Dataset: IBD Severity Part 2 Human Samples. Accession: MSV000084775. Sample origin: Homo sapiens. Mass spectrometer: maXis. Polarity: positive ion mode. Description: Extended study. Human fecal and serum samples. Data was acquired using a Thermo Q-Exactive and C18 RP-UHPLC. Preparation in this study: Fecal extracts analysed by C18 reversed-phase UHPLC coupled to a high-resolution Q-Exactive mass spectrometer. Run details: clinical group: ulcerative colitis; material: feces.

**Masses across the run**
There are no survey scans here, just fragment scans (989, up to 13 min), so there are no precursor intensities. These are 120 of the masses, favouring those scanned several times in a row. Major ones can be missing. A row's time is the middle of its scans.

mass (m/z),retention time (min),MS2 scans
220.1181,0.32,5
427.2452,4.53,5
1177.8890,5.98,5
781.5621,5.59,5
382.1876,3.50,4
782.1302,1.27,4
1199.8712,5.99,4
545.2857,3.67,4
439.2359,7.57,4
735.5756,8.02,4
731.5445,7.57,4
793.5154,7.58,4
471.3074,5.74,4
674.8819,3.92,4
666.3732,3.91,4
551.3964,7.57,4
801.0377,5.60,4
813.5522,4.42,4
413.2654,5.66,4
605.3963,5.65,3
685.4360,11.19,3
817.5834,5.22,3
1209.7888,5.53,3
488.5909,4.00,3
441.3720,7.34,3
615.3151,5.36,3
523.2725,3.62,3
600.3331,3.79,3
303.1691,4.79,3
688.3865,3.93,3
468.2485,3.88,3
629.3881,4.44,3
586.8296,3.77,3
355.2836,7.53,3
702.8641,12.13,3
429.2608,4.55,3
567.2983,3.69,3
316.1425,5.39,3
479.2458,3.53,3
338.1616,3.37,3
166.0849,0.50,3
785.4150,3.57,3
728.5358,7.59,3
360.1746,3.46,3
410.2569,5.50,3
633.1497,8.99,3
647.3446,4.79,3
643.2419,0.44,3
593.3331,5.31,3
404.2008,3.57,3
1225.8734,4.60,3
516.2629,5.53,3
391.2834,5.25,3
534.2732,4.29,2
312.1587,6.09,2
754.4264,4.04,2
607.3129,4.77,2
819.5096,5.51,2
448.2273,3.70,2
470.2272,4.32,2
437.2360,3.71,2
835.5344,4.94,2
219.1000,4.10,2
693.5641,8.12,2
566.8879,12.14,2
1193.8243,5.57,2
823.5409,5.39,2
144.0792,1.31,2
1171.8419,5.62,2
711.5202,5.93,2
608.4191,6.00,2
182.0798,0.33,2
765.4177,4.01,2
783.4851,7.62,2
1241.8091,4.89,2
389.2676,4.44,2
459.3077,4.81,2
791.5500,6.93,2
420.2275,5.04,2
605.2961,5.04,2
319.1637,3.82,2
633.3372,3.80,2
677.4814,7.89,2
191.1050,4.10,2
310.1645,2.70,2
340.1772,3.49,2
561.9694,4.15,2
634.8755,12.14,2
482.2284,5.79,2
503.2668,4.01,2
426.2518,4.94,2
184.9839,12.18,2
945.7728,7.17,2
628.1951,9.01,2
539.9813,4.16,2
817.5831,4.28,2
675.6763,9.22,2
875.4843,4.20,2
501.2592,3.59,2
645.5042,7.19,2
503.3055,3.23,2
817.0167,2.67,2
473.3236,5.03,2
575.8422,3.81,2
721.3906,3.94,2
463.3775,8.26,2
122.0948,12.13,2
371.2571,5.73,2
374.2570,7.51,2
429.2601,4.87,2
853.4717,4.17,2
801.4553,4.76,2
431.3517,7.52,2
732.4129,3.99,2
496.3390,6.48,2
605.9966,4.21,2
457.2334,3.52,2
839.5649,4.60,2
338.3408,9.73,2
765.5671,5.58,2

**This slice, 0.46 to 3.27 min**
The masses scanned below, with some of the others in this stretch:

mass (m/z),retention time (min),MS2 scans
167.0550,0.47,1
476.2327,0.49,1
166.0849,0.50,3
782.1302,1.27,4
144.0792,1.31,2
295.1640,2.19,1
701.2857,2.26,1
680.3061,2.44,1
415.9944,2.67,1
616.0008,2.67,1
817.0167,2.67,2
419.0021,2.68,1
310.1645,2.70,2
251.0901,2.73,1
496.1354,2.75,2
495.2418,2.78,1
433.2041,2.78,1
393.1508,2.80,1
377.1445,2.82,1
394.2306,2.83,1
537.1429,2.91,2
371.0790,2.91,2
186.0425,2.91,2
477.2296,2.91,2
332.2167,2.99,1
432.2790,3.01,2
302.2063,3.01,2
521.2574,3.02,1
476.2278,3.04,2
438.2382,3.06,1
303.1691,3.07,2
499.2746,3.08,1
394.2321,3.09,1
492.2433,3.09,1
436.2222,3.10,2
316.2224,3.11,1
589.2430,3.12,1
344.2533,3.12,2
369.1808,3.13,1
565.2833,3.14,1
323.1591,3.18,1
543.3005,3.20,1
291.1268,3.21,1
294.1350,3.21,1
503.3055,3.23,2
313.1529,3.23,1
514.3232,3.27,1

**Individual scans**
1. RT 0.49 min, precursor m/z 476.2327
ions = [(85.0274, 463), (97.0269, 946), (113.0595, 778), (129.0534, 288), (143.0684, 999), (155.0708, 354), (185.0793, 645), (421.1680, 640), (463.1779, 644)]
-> Ion formula probably C18H38NO13+. This ion alone may not settle the call. Estimated probability 0.85.
Assigned peaks: 85.0274: C4H5O2+; 97.0269: C5H5O2+; 113.0595: C6H9O2+; 129.0534: C6H9O3+; 143.0684: C7H11O3+; 185.0793: C9H13O4+

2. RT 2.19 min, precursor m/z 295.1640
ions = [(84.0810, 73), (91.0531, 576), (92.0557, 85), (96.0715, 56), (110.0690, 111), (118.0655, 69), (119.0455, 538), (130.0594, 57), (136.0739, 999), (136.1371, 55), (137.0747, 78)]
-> [M+H]+ of C15H22N2O4; a weak lead is H-Leu-Tyr-OH, CC(C)CC(N)C(=O)NC(Cc1ccc(O)cc1)C(=O)O or something close to it. This spectrum alone may not be enough to confirm it. Estimated probability 0.62.
Possible structures for C15H22N2O4 [M+H]+ (probability): H-Leu-Tyr-OH, CC(C)CC(N)C(=O)NC(Cc1ccc(O)cc1)C(=O)O 33%; Ile-Tyr, CCC(C)C(N)C(=O)NC(Cc1ccc(O)cc1)C(=O)O 5%; none of these 62%
Assigned peaks: 84.0810: C5H10N+; 91.0531: C7H7+; 118.0655: C8H8N+; 119.0455: C3H7N2O3+; 136.0739: C8H10NO+

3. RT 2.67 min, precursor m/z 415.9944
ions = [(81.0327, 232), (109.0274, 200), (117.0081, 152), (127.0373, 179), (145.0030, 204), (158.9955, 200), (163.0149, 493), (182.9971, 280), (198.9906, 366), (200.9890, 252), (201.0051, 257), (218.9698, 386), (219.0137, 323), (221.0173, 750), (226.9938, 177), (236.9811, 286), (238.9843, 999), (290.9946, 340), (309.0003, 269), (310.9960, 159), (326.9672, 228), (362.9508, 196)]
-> Formula: undetermined. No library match.

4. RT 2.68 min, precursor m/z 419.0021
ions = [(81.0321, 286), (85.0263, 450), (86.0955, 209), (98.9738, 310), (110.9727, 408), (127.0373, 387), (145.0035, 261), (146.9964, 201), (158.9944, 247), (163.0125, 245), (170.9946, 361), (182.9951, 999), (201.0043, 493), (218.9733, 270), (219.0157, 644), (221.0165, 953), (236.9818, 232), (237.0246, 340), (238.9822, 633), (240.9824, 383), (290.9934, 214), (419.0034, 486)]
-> Small ions: 86.0955 C5H12N+. Formula: undetermined. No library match.

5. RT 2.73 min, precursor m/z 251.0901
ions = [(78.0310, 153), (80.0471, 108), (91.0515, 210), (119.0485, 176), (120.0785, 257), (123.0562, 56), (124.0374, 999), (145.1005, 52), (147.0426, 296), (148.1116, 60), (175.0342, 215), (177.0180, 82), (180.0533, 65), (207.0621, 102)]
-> Neutral losses: C5H8O4 to 119.0485. Small ions: 145.1005 C11H13+. Formula: undetermined. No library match.

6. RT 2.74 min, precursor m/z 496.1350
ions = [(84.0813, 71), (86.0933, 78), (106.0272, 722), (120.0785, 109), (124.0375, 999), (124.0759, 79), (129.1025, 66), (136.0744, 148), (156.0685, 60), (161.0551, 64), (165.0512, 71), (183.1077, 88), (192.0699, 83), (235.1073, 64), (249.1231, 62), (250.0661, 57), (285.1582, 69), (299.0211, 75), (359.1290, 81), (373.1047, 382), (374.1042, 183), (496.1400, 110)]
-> Small ions: 129.1025 C6H13N2O+, 124.0759 C7H10NO+, 84.0813 C5H10N+. Formula: undetermined. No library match.

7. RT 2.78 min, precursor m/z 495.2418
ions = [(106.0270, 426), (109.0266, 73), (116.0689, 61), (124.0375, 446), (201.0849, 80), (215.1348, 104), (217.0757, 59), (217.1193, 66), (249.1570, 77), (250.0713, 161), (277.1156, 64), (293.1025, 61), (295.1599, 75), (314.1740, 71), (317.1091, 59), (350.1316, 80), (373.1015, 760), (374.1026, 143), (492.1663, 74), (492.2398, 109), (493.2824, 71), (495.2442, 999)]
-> Small ions: 116.0689 C5H10NO2+. Formula: undetermined. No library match.

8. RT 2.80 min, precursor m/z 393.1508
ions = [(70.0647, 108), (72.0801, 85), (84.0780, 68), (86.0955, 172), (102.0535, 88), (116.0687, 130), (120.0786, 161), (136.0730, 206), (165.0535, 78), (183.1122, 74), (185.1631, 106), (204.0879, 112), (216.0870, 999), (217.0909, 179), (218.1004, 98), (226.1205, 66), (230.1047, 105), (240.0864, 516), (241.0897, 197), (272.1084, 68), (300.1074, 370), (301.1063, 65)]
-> Tentatively COC(=O)NC(C(=O)OC)C(O)Cc1c(C)nc2n(C)c3nc[nH]c3c(=O)n12 (C16H20N6O6, [M+H]+). Estimated probability 0.52.
Possible structures for C16H20N6O6 [M+H]+ (probability): COC(=O)NC(C(=O)OC)C(O)Cc1c(C)nc2n(C)c3nc[nH]c3c(=O)n12 52%; none of these 48%
Assigned peaks: 70.0647: C4H8N+; 72.0801: C4H10N+; 86.0955: C5H12N+; 102.0535: C4H8NO2+; 116.0687: C5H10NO2+; 120.0786: C8H10N+; 165.0535: C9H9O3+; 183.1122: C9H15N2O2+; 216.0870: C10H10N5O+; 300.1074: C14H14N5O3+

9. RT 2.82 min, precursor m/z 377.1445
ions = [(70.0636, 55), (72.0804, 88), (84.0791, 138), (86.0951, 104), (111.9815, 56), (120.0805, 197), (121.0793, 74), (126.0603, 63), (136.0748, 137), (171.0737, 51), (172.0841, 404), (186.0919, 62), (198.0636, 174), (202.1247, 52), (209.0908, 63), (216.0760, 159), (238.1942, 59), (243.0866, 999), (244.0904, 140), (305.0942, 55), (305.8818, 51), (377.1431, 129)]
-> [M+H]+ of C17H20N4O6, probably Riboflavin, Cc1cc2nc3c(=O)[nH]c(=O)nc-3n(CC(O)C(O)C(O)CO)c2cc1C. Estimated probability 0.71. Class: Pteridines and derivatives.
Possible structures for C17H20N4O6 [M+H]+ (probability): Riboflavin, Cc1cc2nc3c(=O)[nH]c(=O)nc-3n(CC(O)C(O)C(O)CO)c2cc1C 71%; Cc1cc2nc(-c3nnco3)c(=O)n(CC(O)C(O)C(O)CO)c2cc1C 8%; Cc1cc2nc3[nH]c(=O)n(CC(O)C(O)C(O)CO)c(=O)c3nc2cc1C 7%; Cc1cccc2c1nc1c(=O)n(C)c(=O)nc-1n2CC(O)C(O)C(O)CO 5%; none of these 9%
Assigned peaks: 70.0636: C4H8N+; 72.0804: C4H10N+; 84.0791: C5H10N+; 86.0951: C5H12N+; 120.0805: C8H10N+; 136.0748: C8H10NO+; 171.0737: C7H11N2O3+; 172.0841: C10H10N3+; 198.0636: C11H8N3O+; 209.0908: C10H13N2O3+; 243.0866: C12H11N4O2+ (piece *n1c2nc(=O)[nH]c(=O)c-2nc2cc(C)c(C)cc21); 377.1431: precursor

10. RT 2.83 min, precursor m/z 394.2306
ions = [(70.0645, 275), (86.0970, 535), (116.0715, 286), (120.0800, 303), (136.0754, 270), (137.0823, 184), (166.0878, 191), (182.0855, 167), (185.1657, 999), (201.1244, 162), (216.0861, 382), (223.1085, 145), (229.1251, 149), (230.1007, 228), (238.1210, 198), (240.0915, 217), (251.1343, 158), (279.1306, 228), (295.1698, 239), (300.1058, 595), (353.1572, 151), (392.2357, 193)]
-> Small ions: 136.0754 C8H10NO+, 120.0800 C8H10N+, 86.0970 C5H12N+, 70.0645 C4H8N+. Formula: undetermined. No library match.

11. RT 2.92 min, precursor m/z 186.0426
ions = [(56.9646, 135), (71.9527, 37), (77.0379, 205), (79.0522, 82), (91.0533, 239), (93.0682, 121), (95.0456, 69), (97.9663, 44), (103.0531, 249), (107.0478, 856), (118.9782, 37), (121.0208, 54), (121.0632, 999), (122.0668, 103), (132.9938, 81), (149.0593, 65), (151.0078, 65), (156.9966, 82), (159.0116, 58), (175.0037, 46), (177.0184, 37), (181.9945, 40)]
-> Candidate ion formulas, none certain: C7H9ClN3O+ 0.59; C6H9N3O2P+ 0.14. The first would be C7H8ClN3O as [M+H]+. If C7H9ClN3O+: fragments: 79.0522 C6H7+, 77.0379 C6H5+. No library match.

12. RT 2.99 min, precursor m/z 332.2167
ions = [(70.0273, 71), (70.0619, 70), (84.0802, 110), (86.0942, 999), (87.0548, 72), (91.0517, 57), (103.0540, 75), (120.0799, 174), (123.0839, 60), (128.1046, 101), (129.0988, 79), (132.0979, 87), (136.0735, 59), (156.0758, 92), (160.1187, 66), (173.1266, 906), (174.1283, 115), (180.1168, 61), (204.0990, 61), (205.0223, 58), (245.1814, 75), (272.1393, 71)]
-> Ion formula probably C15H30N3O5+. This scan alone may not settle the call. Estimated probability 0.76.
Possible structures for C15H29N3O5 [M+H]+ (probability): Ser-Ile-Ile, CCC(C)C(NC(=O)C(NC(=O)C(N)CO)C(C)CC)C(=O)O 7%; Ser-Leu-Leu, CC(C)CC(NC(=O)C(CC(C)C)NC(=O)C(N)CO)C(=O)O 7%; Leu-Ile-Ser, CCC(C)C(NC(=O)C(N)CC(C)C)C(=O)NC(CO)C(=O)O 4%; Leu-Leu-Ser, CC(C)CC(N)C(=O)NC(CC(C)C)C(=O)NC(CO)C(=O)O 4%; Ile-Ser-Ile, CCC(C)C(N)C(=O)NC(CO)C(=O)NC(C(=O)O)C(C)CC 3%; none of these 75%
Assigned peaks: 70.0273: C3H4NO+; 84.0802: C5H10N+; 87.0548: C3H7N2O+; 103.0540: C8H7+; 120.0799: C8H10N+; 128.1046: C7H14NO+; 136.0735: C8H10NO+; 156.0758: C6H10N3O2+; 173.1266: C8H17N2O2+; 204.0990: C12H14NO2+

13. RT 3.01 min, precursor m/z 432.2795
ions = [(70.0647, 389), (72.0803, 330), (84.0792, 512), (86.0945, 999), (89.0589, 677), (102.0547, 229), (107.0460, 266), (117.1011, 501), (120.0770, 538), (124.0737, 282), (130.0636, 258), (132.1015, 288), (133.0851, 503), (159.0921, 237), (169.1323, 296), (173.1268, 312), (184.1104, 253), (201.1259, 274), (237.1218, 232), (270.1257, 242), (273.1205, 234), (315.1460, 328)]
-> Composition C18H42NO10+; not identified further. This scan alone may not settle the call.

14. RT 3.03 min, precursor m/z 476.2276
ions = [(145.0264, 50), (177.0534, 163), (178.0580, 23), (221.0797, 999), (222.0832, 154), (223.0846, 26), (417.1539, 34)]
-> Ion formula probably C25H34NO8+. Estimated probability 0.62.
Assigned peaks: 145.0264: C9H5O2+; 177.0534: C10H9O3+; 221.0797: C12H13O4+

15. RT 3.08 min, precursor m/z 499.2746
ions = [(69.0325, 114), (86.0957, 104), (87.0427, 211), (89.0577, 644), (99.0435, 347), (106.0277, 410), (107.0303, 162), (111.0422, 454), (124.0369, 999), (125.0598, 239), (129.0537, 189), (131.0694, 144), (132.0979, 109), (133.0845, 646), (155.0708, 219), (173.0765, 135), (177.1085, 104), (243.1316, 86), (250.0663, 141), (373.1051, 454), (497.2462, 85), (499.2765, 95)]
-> Small ions: 125.0598 C7H9O2+, 89.0577 C4H9O2+, 87.0427 C4H7O2+, 86.0957 C5H12N+. Formula: undetermined. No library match.

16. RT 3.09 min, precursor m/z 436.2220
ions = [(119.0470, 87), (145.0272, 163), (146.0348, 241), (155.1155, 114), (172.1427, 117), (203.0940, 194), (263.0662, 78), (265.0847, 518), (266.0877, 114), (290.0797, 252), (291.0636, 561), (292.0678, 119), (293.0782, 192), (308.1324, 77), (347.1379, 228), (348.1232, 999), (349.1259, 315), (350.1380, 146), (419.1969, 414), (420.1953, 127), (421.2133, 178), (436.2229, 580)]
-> Likely formula C25H29N3O4 ([M+H]+, ion C25H30N3O4+). Estimated probability 0.96.
Possible structures for C25H29N3O4 [M+H]+ (probability): Cadabicine, O=C1C=Cc2ccc(O)c(c2)Oc2ccc(cc2)C=CC(=O)NCCCNCCCCN1 28%; O=C1C=Cc2ccc(cc2)Oc2cc(ccc2O)C=CC(=O)NCCCNCCCCN1 (in silico) 8%; none of these 64%
Assigned peaks: 145.0272: C9H5O2+; 155.1155: C8H15N2O+; 172.1427: C8H18N3O+; 265.0847: C17H13O3+; 290.0797: C18H12NO3+; 291.0636: C18H11O4+; 293.0782: C18H13O4+; 347.1379: C21H19N2O3+; 436.2229: precursor

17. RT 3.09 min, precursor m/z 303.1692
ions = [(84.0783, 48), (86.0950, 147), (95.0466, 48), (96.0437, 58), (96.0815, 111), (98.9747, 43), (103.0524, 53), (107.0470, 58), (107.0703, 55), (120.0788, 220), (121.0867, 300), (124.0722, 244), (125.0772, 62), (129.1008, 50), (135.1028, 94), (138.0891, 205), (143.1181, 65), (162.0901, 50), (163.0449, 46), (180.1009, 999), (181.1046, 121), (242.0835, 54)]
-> Composition C17H23N2O3+; not identified further. This scan alone may not settle the call. Estimated probability 0.97.
Assigned peaks: 86.0950: C5H12N+; 96.0437: C5H6NO+; 103.0524: C8H7+; 107.0470: C7H7O+; 107.0703: C4H11O3+; 120.0788: C8H10N+; 129.1008: C6H13N2O+; 138.0891: C8H12NO+; 143.1181: C7H15N2O+; 162.0901: C10H12NO+; 180.1009: C10H14NO2+

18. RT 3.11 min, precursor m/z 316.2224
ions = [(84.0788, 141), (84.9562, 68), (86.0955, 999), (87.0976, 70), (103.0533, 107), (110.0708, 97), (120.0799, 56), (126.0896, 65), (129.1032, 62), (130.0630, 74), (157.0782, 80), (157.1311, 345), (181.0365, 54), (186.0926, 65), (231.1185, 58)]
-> Ion formula probably C15H30N3O4+. This scan alone may not settle the call. Estimated probability 0.69.
Assigned peaks: 84.0788: C5H10N+; 86.0955: C5H12N+; 103.0533: C8H7+; 110.0708: C5H8N3+; 120.0799: C8H10N+; 126.0896: C7H12NO+; 130.0630: C9H8N+; 157.1311: C8H17N2O+

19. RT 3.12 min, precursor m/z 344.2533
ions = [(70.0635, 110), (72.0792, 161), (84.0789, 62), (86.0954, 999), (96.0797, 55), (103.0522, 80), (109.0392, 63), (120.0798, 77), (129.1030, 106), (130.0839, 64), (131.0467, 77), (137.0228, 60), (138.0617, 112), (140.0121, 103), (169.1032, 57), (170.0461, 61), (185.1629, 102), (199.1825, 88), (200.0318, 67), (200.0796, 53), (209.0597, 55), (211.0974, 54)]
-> Ion formula probably C17H34N3O4+. This scan alone may not settle the call. Estimated probability 0.86.
Possible structures for C17H33N3O4 [M+H]+ (probability): Ile-Ile-Val, CCC(C)C(N)C(=O)NC(C(=O)NC(C(=O)O)C(C)C)C(C)CC 4%; Leu-Ile-Val, CCC(C)C(NC(=O)C(N)CC(C)C)C(=O)NC(C(=O)O)C(C)C 4%; Leu-Val-Ile, CCC(C)C(NC(=O)C(NC(=O)C(N)CC(C)C)C(C)C)C(=O)O 3%; none of these 89%
Assigned peaks: 70.0635: C4H8N+; 72.0792: C4H10N+; 84.0789: C5H10N+; 86.0954: C5H12N+; 96.0797: C6H10N+; 103.0522: C8H7+; 109.0392: C5H5N2O+; 120.0798: C8H10N+; 130.0839: C6H12NO2+; 137.0228: C7H5O3+; 185.1629: C10H21N2O+

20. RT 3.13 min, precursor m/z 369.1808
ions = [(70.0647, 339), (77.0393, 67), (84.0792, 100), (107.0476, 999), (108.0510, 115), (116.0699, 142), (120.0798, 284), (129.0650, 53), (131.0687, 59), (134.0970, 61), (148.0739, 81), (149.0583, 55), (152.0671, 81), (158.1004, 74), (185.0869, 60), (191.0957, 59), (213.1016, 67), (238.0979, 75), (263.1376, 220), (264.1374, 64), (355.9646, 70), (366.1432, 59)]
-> Likely formula C21H24N2O4 ([M+H]+, ion C21H25N2O4+). Estimated probability 0.70.
Assigned peaks: 70.0647: C4H8N+; 77.0393: C6H5+; 84.0792: C5H10N+; 107.0476: C7H7O+; 116.0699: C5H10NO2+; 120.0798: C8H10N+; 129.0650: C5H9N2O2+; 131.0687: C6H11O3+; 148.0739: C9H10NO+; 149.0583: C9H9O2+; 213.1016: C13H13N2O+; 263.1376: C14H19N2O3+; 264.1374: C18H18NO+

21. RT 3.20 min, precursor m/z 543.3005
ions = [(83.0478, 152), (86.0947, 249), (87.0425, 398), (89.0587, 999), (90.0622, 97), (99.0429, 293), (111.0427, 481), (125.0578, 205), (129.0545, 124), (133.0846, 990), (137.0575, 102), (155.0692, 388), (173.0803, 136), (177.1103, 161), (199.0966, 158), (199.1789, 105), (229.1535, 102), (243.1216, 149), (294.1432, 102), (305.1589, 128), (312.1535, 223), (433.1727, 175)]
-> Small ions: 89.0587 C4H9O2+, 87.0425 C4H7O2+, 86.0947 C5H12N+. Formula: undetermined. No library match.

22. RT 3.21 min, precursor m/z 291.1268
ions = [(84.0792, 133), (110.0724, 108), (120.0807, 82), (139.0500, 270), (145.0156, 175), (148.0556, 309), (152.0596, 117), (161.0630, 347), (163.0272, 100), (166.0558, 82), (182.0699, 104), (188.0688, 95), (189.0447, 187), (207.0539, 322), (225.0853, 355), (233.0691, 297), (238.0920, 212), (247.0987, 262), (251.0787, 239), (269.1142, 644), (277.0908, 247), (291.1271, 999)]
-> Small ions: 120.0807 C8H10N+, 84.0792 C5H10N+. Formula: undetermined. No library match.

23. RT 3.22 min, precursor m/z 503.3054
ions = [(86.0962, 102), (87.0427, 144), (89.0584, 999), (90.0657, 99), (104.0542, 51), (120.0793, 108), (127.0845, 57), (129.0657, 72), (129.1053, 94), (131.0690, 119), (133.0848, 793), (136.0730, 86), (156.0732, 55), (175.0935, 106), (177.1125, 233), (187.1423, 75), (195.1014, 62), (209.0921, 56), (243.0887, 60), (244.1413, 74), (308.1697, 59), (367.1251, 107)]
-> Small ions: 89.0584 C4H9O2+, 87.0427 C4H7O2+, 86.0962 C5H12N+. Formula: undetermined. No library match.

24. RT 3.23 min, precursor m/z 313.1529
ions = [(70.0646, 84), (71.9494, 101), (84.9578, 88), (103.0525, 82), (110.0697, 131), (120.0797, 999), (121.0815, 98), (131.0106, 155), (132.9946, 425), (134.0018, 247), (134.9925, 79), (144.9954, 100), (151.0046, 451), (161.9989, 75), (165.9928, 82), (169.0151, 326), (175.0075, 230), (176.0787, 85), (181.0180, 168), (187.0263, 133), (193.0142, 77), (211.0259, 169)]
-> Likely Phe-Phe, NC(Cc1ccccc1)C(=O)NC(Cc1ccccc1)C(=O)O or a close isomer (C18H20N2O3, [M+H]+). This scan alone may not settle the call. Estimated probability 0.83.
Assigned peaks: 70.0646: C4H8N+; 103.0525: C8H7+; 120.0797: C8H10N+

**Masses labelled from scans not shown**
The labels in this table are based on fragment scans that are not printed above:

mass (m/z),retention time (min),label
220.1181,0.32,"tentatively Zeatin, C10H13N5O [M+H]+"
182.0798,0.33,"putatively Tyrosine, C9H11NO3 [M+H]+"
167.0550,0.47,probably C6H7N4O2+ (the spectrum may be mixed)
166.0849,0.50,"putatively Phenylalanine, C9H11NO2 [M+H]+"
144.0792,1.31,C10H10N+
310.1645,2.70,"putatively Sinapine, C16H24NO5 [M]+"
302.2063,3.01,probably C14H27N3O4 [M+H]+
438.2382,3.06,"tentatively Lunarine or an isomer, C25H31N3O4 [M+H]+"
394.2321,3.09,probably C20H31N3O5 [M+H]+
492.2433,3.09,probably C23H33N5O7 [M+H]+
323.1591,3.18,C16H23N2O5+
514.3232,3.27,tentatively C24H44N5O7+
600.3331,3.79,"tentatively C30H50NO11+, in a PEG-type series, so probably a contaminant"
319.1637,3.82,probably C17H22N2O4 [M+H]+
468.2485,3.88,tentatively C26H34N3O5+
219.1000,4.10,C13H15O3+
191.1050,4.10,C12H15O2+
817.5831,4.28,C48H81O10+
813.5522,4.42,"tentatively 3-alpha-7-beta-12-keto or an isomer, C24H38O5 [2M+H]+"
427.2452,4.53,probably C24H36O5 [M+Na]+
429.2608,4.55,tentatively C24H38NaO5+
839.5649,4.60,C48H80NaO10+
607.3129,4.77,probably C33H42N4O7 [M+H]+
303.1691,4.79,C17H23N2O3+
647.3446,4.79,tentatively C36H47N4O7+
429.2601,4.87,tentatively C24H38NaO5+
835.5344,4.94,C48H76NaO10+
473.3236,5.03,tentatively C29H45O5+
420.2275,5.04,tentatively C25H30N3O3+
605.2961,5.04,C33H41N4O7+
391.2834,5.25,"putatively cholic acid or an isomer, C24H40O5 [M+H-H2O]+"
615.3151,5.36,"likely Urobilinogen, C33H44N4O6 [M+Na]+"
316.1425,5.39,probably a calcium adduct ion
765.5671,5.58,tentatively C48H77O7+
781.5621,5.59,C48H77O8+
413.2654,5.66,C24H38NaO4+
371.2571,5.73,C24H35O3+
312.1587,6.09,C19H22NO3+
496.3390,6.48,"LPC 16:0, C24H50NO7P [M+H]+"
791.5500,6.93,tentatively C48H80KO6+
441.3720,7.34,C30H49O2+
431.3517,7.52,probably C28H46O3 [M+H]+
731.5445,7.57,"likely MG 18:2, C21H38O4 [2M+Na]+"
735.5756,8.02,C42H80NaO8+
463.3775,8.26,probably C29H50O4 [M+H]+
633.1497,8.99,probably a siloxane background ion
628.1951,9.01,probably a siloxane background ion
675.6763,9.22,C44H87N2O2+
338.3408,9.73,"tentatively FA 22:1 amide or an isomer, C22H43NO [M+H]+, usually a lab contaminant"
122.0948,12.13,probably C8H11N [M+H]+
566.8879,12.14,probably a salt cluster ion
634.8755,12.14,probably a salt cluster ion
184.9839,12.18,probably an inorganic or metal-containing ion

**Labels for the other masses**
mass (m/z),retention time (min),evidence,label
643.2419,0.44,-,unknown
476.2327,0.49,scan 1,tentatively C18H38NO13+
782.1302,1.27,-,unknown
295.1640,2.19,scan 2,"tentatively H-Leu-Tyr-OH or an isomer, C15H22N2O4 [M+H]+"
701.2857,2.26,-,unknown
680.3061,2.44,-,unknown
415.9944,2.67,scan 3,unknown
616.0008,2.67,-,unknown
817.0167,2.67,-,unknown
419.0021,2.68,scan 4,unknown
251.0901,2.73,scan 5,unknown
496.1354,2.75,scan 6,unknown
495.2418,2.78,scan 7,unknown
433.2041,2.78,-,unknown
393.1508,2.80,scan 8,"tentatively COC(=O)NC(C(=O)OC)C(O)Cc1c(C)nc2n(C)c3nc[nH]c3c(=O)n12, C16H20N6O6 [M+H]+"
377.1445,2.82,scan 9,"likely Riboflavin, C17H20N4O6 [M+H]+"
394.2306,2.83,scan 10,unknown
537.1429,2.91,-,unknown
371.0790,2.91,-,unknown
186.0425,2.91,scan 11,unknown
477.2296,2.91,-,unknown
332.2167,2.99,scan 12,tentatively C15H30N3O5+
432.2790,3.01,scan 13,probably C18H42NO10+
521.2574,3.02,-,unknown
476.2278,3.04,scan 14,tentatively C25H34NO8+
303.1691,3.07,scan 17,probably C17H23N2O3+
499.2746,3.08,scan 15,unknown
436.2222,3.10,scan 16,probably C25H29N3O4 [M+H]+
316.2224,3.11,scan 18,tentatively C15H30N3O4+
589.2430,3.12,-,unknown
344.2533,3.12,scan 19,tentatively C17H34N3O4+
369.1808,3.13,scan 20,probably C21H24N2O4 [M+H]+
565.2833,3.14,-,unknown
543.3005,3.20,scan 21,unknown
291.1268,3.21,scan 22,unknown
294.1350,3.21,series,"likely an ethoxylated polymer, one of a series with steps of C2H4O"
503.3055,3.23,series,"likely an ethoxylated polymer, one of a series with steps of C2H4O"
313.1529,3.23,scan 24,"likely Phe-Phe or an isomer, C18H20N2O3 [M+H]+"
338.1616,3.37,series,"likely an ethoxylated polymer, one of a series with steps of C2H4O"
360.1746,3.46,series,"likely an ethoxylated polymer, one of a series with steps of C2H4O"
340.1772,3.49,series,"likely an ethoxylated polymer, one of a series with steps of C2H4O"
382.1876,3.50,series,"likely an ethoxylated polymer, one of a series with steps of C2H4O"
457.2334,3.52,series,"likely an ethoxylated polymer, one of a series with steps of C2H4O"
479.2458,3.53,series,"likely an ethoxylated polymer, one of a series with steps of C2H4O"
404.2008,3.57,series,"likely an ethoxylated polymer, one of a series with steps of C2H4O"
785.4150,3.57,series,"likely an ethoxylated polymer, one of a series with steps of C2H4O"
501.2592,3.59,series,"likely an ethoxylated polymer, one of a series with steps of C2H4O"
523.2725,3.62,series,"likely an ethoxylated polymer, one of a series with steps of C2H4O"
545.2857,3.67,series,"likely an ethoxylated polymer, one of a series with steps of C2H4O"
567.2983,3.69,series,"likely an ethoxylated polymer, one of a series with steps of C2H4O"
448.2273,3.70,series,"likely an ethoxylated polymer, one of a series with steps of C2H4O"
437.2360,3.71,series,"likely an ethoxylated polymer, one of a series with steps of C2H4O"
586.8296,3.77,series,"likely an ethoxylated polymer, one of a series with steps of C2H4O"
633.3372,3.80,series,"likely an ethoxylated polymer, one of a series with steps of C2H4O"
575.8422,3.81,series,"likely an ethoxylated polymer, one of a series with steps of C2H4O"
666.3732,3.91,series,"likely an ethoxylated polymer, one of a series with steps of C2H4O"
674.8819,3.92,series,"likely an ethoxylated polymer, one of a series with steps of C2H4O"
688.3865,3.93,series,"likely an ethoxylated polymer, one of a series with steps of C2H4O"
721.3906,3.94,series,"likely an ethoxylated polymer, one of a series with steps of C2H4O"
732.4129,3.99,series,"likely an ethoxylated polymer, one of a series with steps of C2H4O"
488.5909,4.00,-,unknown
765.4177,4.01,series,"likely an ethoxylated polymer, one of a series with steps of C2H4O"
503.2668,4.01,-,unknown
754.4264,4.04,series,"likely an ethoxylated polymer, one of a series with steps of C2H4O"
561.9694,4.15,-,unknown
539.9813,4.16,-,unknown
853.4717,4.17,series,"likely an ethoxylated polymer, one of a series with steps of C2H4O"
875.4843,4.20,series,"likely an ethoxylated polymer, one of a series with steps of C2H4O"
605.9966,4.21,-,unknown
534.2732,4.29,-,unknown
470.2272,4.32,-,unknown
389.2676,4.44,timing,probably [M+H-H2O]+ of the molecule that gives 813.5522 (tentatively 3-alpha-7-beta-12-keto or an isomer)
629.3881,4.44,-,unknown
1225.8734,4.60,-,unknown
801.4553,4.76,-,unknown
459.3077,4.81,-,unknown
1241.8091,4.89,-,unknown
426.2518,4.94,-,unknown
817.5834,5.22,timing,probably [2M+H]+ of the molecule that gives 391.2834 (putatively cholic acid or an isomer)
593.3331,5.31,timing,probably [M+H]+ of the molecule that gives 615.3151 (likely Urobilinogen)
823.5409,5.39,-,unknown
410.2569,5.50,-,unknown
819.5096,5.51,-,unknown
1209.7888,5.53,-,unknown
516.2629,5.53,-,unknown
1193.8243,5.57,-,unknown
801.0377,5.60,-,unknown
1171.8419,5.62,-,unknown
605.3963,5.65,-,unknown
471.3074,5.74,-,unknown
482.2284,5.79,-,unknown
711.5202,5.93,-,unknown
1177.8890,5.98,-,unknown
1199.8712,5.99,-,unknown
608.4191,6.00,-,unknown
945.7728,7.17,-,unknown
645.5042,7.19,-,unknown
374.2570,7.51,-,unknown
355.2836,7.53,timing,probably [M+H]+ of the molecule that gives 731.5445 (likely MG 18:2)
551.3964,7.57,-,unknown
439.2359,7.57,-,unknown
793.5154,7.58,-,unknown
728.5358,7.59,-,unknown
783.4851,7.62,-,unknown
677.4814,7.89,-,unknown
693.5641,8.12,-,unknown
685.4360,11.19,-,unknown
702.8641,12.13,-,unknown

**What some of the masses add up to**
- At 4.42 min, 2 masses probably come from one molecule, tentatively 3-alpha-7-beta-12-keto or an isomer (C24H38O5): 813.5522 [2M+H]+ and 389.2676 [M+H-H2O]+.
- At 5.25 min, 2 masses probably come from one molecule, putatively cholic acid or an isomer (C24H40O5): 391.2834 [M+H-H2O]+ and 817.5834 [2M+H]+.
- At 5.36 min, 2 masses probably come from one molecule, likely Urobilinogen (C33H44N4O6): 615.3151 [M+Na]+ and 593.3331 [M+H]+.
- At 7.57 min, 2 masses probably come from one molecule, likely MG 18:2 (C21H38O4): 731.5445 [2M+Na]+ and 355.2836 [M+H]+.